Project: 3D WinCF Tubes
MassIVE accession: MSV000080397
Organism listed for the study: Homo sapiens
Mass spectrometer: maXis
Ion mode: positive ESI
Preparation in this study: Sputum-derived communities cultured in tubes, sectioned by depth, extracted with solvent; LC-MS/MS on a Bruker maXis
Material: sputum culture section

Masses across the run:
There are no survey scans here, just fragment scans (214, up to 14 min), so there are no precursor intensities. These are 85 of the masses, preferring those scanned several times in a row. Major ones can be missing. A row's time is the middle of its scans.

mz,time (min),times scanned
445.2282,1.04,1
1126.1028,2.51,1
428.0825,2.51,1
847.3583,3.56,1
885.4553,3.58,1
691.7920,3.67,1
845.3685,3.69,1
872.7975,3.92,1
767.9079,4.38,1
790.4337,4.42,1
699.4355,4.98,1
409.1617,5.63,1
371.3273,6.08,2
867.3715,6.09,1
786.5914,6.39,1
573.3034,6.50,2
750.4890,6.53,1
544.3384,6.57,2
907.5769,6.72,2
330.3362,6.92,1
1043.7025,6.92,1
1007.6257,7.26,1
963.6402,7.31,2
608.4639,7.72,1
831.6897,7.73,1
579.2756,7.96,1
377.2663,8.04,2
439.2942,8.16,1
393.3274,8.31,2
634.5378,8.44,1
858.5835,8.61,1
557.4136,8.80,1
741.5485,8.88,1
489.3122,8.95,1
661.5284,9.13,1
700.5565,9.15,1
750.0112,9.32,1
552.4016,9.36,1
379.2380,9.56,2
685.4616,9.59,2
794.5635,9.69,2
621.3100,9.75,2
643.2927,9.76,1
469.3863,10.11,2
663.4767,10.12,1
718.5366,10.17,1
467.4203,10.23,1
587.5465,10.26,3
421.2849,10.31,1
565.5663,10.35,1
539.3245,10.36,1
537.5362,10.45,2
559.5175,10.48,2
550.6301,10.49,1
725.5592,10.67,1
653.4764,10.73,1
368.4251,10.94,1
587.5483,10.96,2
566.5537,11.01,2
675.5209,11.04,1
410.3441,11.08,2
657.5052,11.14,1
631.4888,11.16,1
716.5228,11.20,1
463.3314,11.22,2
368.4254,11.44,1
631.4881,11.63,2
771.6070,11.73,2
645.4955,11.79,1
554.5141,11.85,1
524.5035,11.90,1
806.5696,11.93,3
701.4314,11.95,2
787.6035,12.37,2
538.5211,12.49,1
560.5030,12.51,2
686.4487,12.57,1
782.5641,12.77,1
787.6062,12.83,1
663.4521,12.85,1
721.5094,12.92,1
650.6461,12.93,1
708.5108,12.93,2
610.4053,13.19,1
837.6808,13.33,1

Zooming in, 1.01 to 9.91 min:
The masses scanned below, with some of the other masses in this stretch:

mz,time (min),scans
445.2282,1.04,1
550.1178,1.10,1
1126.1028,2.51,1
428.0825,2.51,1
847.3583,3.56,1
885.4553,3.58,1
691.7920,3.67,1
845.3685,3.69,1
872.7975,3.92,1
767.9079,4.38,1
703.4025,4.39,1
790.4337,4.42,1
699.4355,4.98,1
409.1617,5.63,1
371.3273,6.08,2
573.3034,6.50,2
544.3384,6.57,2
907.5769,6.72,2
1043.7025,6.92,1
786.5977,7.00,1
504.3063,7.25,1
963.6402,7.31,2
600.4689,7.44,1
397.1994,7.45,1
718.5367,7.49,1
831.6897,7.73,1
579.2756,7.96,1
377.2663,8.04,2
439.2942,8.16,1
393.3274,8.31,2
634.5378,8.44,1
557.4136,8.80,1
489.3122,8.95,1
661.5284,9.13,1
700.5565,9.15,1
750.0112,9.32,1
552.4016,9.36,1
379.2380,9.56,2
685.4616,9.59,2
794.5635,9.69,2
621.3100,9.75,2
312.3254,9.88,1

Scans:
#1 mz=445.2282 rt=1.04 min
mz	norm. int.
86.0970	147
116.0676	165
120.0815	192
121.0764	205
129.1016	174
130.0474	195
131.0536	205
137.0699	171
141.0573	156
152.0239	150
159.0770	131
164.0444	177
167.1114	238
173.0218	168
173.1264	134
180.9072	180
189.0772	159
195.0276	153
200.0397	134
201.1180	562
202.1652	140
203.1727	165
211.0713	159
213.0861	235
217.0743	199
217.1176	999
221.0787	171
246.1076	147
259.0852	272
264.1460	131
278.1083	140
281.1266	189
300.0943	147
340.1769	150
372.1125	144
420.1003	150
Low-mass fragments fit 120.0815 C8H10N+, 86.0970 C5H12N+.

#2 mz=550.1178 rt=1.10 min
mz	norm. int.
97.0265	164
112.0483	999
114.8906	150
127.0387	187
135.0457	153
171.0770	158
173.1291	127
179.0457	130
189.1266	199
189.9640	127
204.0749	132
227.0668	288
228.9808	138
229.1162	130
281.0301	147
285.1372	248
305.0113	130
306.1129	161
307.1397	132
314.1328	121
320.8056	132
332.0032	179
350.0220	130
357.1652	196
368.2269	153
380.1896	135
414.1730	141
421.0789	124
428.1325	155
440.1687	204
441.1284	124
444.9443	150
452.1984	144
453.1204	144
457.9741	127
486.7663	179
Best ion formula, uncertain: C18H25N5O13P+.

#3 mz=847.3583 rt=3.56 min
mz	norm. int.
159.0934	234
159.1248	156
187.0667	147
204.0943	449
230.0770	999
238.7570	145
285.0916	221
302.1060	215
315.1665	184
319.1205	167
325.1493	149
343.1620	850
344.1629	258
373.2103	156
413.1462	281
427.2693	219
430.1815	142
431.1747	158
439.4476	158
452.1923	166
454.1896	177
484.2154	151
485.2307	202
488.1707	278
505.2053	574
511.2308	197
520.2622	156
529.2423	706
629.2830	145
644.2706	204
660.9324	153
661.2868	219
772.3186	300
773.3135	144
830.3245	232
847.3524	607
Mass differences fit NH3 to 830.3245.

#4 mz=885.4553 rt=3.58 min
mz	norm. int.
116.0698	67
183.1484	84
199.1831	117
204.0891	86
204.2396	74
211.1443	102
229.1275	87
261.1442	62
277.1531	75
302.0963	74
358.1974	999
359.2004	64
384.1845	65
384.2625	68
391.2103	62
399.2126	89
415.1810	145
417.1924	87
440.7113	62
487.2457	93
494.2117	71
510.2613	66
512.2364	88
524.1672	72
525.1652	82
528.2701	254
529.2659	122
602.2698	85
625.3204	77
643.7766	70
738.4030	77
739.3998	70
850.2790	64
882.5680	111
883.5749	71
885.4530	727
Low-mass fragments fit 116.0698 C5H10NO2+.

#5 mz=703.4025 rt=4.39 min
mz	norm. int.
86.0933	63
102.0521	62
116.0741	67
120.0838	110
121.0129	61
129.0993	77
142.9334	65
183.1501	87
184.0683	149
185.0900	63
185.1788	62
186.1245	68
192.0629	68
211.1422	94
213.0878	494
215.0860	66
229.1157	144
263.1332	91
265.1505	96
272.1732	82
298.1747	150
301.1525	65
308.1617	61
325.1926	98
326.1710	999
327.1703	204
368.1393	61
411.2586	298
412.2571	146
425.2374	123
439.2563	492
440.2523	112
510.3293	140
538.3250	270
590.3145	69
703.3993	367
Ion C35H55N6O9+, likely [M+H]+ of C35H54N6O9; structure open. Confidence 0.93.
Peak assignments: m/z 183.1501 C10H19N2O+; m/z 263.1332 C9H19N4O5+; m/z 265.1505 C9H21N4O5+; m/z 298.1747 C14H24N3O4+; m/z 301.1525 C17H21N2O3+; m/z 326.1710 C15H24N3O5+; m/z 590.3145 C29H44N5O8+; m/z 703.3993 C35H55N6O9+ (precursor)

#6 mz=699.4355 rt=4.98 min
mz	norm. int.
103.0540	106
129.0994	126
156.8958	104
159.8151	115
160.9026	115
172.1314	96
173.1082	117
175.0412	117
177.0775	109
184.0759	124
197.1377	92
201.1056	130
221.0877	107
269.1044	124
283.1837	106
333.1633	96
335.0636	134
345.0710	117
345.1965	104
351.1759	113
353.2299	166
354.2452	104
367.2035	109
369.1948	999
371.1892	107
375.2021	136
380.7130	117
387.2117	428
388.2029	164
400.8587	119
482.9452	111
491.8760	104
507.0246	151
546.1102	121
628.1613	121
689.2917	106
Low-mass fragments fit 103.0540 C8H7+.

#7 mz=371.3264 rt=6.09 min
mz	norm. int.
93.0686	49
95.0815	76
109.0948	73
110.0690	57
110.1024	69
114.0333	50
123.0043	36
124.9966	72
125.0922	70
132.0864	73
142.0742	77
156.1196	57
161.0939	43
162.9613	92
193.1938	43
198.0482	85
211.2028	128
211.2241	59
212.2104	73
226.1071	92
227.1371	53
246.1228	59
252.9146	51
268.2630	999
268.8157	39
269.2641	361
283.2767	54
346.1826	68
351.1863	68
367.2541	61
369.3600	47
Ion formula C21H43N2O3+; adduct and structure open. Confidence 0.90.
Peak assignments: m/z 93.0686 C7H9+; m/z 193.1938 C14H25+; m/z 268.2630 C17H34NO+

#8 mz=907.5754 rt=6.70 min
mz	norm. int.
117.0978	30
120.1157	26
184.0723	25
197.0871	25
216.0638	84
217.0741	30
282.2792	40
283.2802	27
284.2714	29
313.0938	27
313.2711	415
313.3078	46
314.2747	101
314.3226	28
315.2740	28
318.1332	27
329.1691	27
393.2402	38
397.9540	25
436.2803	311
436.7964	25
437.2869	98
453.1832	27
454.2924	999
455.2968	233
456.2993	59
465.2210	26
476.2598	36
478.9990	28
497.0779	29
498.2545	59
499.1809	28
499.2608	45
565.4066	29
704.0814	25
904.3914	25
Ion formula C42H89N2O14P2+; adduct and structure open. Confidence 1.00.
Peak assignments: m/z 282.2792 C18H36NO+; m/z 313.2711 C19H37O3+; m/z 313.3078 C20H41O2+

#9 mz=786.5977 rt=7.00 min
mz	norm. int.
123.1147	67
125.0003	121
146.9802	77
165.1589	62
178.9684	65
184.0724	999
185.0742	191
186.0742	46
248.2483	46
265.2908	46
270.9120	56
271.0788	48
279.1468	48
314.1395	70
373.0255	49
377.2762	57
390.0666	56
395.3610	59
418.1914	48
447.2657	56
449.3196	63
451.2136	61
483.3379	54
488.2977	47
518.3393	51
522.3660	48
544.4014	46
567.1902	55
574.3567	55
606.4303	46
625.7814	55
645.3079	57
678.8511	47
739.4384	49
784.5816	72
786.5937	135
Ion formula C44H85NO8P+; adduct and structure open. Confidence 0.94. Likely class: Glycerophospholipids.
Peak assignments: m/z 125.0003 C2H6O4P+; m/z 314.1395 C18H20NO4+; m/z 786.5937 C44H85NO8P+ (precursor)

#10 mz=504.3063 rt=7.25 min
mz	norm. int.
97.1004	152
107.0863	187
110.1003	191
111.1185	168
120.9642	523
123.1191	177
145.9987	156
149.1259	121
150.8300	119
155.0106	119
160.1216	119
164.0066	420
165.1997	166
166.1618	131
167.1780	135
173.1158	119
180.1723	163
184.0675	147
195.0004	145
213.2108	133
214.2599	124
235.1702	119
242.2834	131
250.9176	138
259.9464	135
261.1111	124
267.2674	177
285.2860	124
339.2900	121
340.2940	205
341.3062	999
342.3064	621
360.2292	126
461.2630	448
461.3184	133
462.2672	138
Tentatively the lipid LPE 18:0 (C23H48NO7P, [M+Na]+). Confidence 0.57.
Peak assignments: m/z 97.1004 C7H13+; m/z 107.0863 C8H11+; m/z 145.9987 C4H5NO3P+; m/z 164.0066 C2H8NNaO4P+; m/z 167.1780 C12H23+; m/z 173.1158 C9H17O3+; m/z 180.1723 C10H23NNa+; m/z 235.1702 C15H23O2+; m/z 242.2834 C16H36N+; m/z 267.2674 C18H35O+; m/z 339.2900 C21H39O3+; m/z 341.3062 C21H41O3+; m/z 461.2630 C21H43NaO7P+ (C2H5N lost)

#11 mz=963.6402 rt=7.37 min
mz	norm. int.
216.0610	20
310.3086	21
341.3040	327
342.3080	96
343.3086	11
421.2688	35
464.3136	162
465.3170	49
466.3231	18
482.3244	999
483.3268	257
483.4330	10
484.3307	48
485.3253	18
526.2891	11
Appears at about the same time as scan 10, and the two masses fit one molecule, C23H48NO7P, as [M+Na]+ there and [2M+H]+ here. So this ion is probably C46H97N2O14P2+.

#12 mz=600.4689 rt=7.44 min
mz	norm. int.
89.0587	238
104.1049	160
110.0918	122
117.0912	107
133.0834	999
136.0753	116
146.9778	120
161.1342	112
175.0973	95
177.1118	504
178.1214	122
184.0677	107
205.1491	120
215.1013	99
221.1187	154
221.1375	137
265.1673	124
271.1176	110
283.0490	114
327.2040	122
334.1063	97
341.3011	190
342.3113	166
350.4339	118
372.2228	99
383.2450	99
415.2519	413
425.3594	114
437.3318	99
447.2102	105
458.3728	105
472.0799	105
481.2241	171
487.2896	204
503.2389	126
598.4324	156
Ion formula C30H66NO10+; adduct and structure open.

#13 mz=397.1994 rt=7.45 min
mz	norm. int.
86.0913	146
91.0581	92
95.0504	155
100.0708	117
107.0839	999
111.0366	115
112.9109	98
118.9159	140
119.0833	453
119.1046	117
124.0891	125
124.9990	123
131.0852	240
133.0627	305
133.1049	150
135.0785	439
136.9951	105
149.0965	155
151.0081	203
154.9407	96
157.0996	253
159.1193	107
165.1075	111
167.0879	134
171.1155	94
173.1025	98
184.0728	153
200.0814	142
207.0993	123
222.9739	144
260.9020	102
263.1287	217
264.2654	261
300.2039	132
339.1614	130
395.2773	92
Low-mass fragments fit 149.0965 C10H13O+, 131.0852 C10H11+.

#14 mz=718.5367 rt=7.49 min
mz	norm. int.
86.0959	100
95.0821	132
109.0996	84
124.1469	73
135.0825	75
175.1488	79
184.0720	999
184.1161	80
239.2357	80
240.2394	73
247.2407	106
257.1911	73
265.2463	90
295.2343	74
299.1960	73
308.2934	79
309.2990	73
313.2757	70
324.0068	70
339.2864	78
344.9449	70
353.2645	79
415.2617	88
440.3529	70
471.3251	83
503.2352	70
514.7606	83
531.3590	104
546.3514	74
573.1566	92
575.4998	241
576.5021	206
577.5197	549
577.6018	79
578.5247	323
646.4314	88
Ion formula C39H77NO8P+; adduct and structure open. Confidence 1.00. Likely class: Glycerophospholipids.
Peak assignments: m/z 86.0959 C5H12N+; m/z 109.0996 C8H13+; m/z 175.1488 C13H19+; m/z 239.2357 C16H31O+; m/z 247.2407 C18H31+; m/z 257.1911 C18H25O+; m/z 299.1960 C13H32O5P+; m/z 308.2934 C20H38NO+; m/z 339.2864 C21H39O3+; m/z 353.2645 C21H37O4+; m/z 415.2617 C22H40O5P+; m/z 471.3251 C26H48O5P+; m/z 546.3514 C28H53NO7P+; m/z 575.4998 C37H67O4+; m/z 577.5197 C37H69O4+; m/z 578.5247 C33H73NO4P+

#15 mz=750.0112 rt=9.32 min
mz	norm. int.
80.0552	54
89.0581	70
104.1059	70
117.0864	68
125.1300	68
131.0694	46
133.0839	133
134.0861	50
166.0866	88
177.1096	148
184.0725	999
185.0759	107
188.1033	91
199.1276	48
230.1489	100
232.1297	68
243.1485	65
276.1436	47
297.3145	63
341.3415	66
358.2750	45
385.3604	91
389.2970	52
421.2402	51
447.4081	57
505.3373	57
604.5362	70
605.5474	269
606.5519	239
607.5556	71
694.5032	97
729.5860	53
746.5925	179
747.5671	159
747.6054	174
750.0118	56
Low-mass fragments fit 104.1059 C5H14NO+, 89.0581 C4H9O2+.

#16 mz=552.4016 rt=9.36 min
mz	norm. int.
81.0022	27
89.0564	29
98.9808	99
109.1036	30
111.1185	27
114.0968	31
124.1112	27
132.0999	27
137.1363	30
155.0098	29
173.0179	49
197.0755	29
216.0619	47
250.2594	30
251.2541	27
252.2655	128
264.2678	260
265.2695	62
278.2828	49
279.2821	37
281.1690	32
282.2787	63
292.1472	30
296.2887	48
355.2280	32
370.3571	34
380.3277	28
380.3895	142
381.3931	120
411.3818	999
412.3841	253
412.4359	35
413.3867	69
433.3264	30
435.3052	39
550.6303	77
[M+H]+ of LPE 23:0, C28H58NO7P (rule-based lipid annotation). Branching and the place of the chain on the backbone are not determined.
Peak assignments: m/z 216.0619 C5H15NO6P+; m/z 252.2655 C17H34N+; m/z 264.2678 C18H34N+; m/z 278.2828 C19H36N+; m/z 282.2787 C18H36NO+; m/z 380.3895 C25H50NO+; m/z 411.3818 C26H51O3+

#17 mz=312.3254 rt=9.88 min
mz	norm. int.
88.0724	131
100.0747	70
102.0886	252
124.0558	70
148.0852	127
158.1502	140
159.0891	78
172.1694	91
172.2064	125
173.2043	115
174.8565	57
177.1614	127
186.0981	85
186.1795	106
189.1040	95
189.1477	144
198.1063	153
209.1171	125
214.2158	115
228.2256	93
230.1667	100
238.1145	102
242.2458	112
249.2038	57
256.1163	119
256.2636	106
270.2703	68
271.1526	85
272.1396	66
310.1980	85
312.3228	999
Best ion formula, uncertain: C20H42NO+. Much of the strong signal is not assigned to this ion.

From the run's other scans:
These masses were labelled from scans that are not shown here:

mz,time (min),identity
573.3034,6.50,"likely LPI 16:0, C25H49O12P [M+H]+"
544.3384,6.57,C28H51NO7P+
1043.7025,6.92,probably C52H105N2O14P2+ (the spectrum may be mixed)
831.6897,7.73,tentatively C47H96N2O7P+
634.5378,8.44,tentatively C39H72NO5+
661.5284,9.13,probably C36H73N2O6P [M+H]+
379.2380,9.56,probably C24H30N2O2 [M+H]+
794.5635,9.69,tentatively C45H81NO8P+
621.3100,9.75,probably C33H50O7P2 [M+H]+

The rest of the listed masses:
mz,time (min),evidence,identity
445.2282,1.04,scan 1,unknown
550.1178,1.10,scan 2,tentatively C18H25N5O13P+
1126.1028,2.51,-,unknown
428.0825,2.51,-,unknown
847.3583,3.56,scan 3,unknown
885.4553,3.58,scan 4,unknown
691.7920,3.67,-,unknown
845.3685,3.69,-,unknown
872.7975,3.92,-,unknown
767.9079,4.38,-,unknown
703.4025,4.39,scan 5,probably C35H54N6O9 [M+H]+
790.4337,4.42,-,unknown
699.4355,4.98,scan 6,unknown
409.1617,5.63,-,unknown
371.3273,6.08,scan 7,C21H43N2O3+
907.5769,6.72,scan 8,C42H89N2O14P2+
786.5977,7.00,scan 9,C44H85NO8P+
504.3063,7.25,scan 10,"tentatively LPE 18:0, C23H48NO7P [M+Na]+"
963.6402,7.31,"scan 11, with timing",probably [2M+H]+ of the molecule that gives 504.3063 (tentatively LPE 18:0)
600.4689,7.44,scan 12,probably C30H66NO10+
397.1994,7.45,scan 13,unknown
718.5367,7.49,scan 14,C39H77NO8P+
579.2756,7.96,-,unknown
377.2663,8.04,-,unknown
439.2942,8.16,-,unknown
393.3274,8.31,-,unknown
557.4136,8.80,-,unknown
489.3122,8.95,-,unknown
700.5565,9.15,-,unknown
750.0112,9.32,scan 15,unknown
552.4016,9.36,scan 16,"LPE 23:0, C28H58NO7P [M+H]+"
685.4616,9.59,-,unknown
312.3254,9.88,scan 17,tentatively C20H42NO+ (the spectrum may be mixed)

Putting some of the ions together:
- At 7.25 min, 2 masses probably come from one molecule, tentatively LPE 18:0 (C23H48NO7P): 504.3063 [M+Na]+ and 963.6402 [2M+H]+.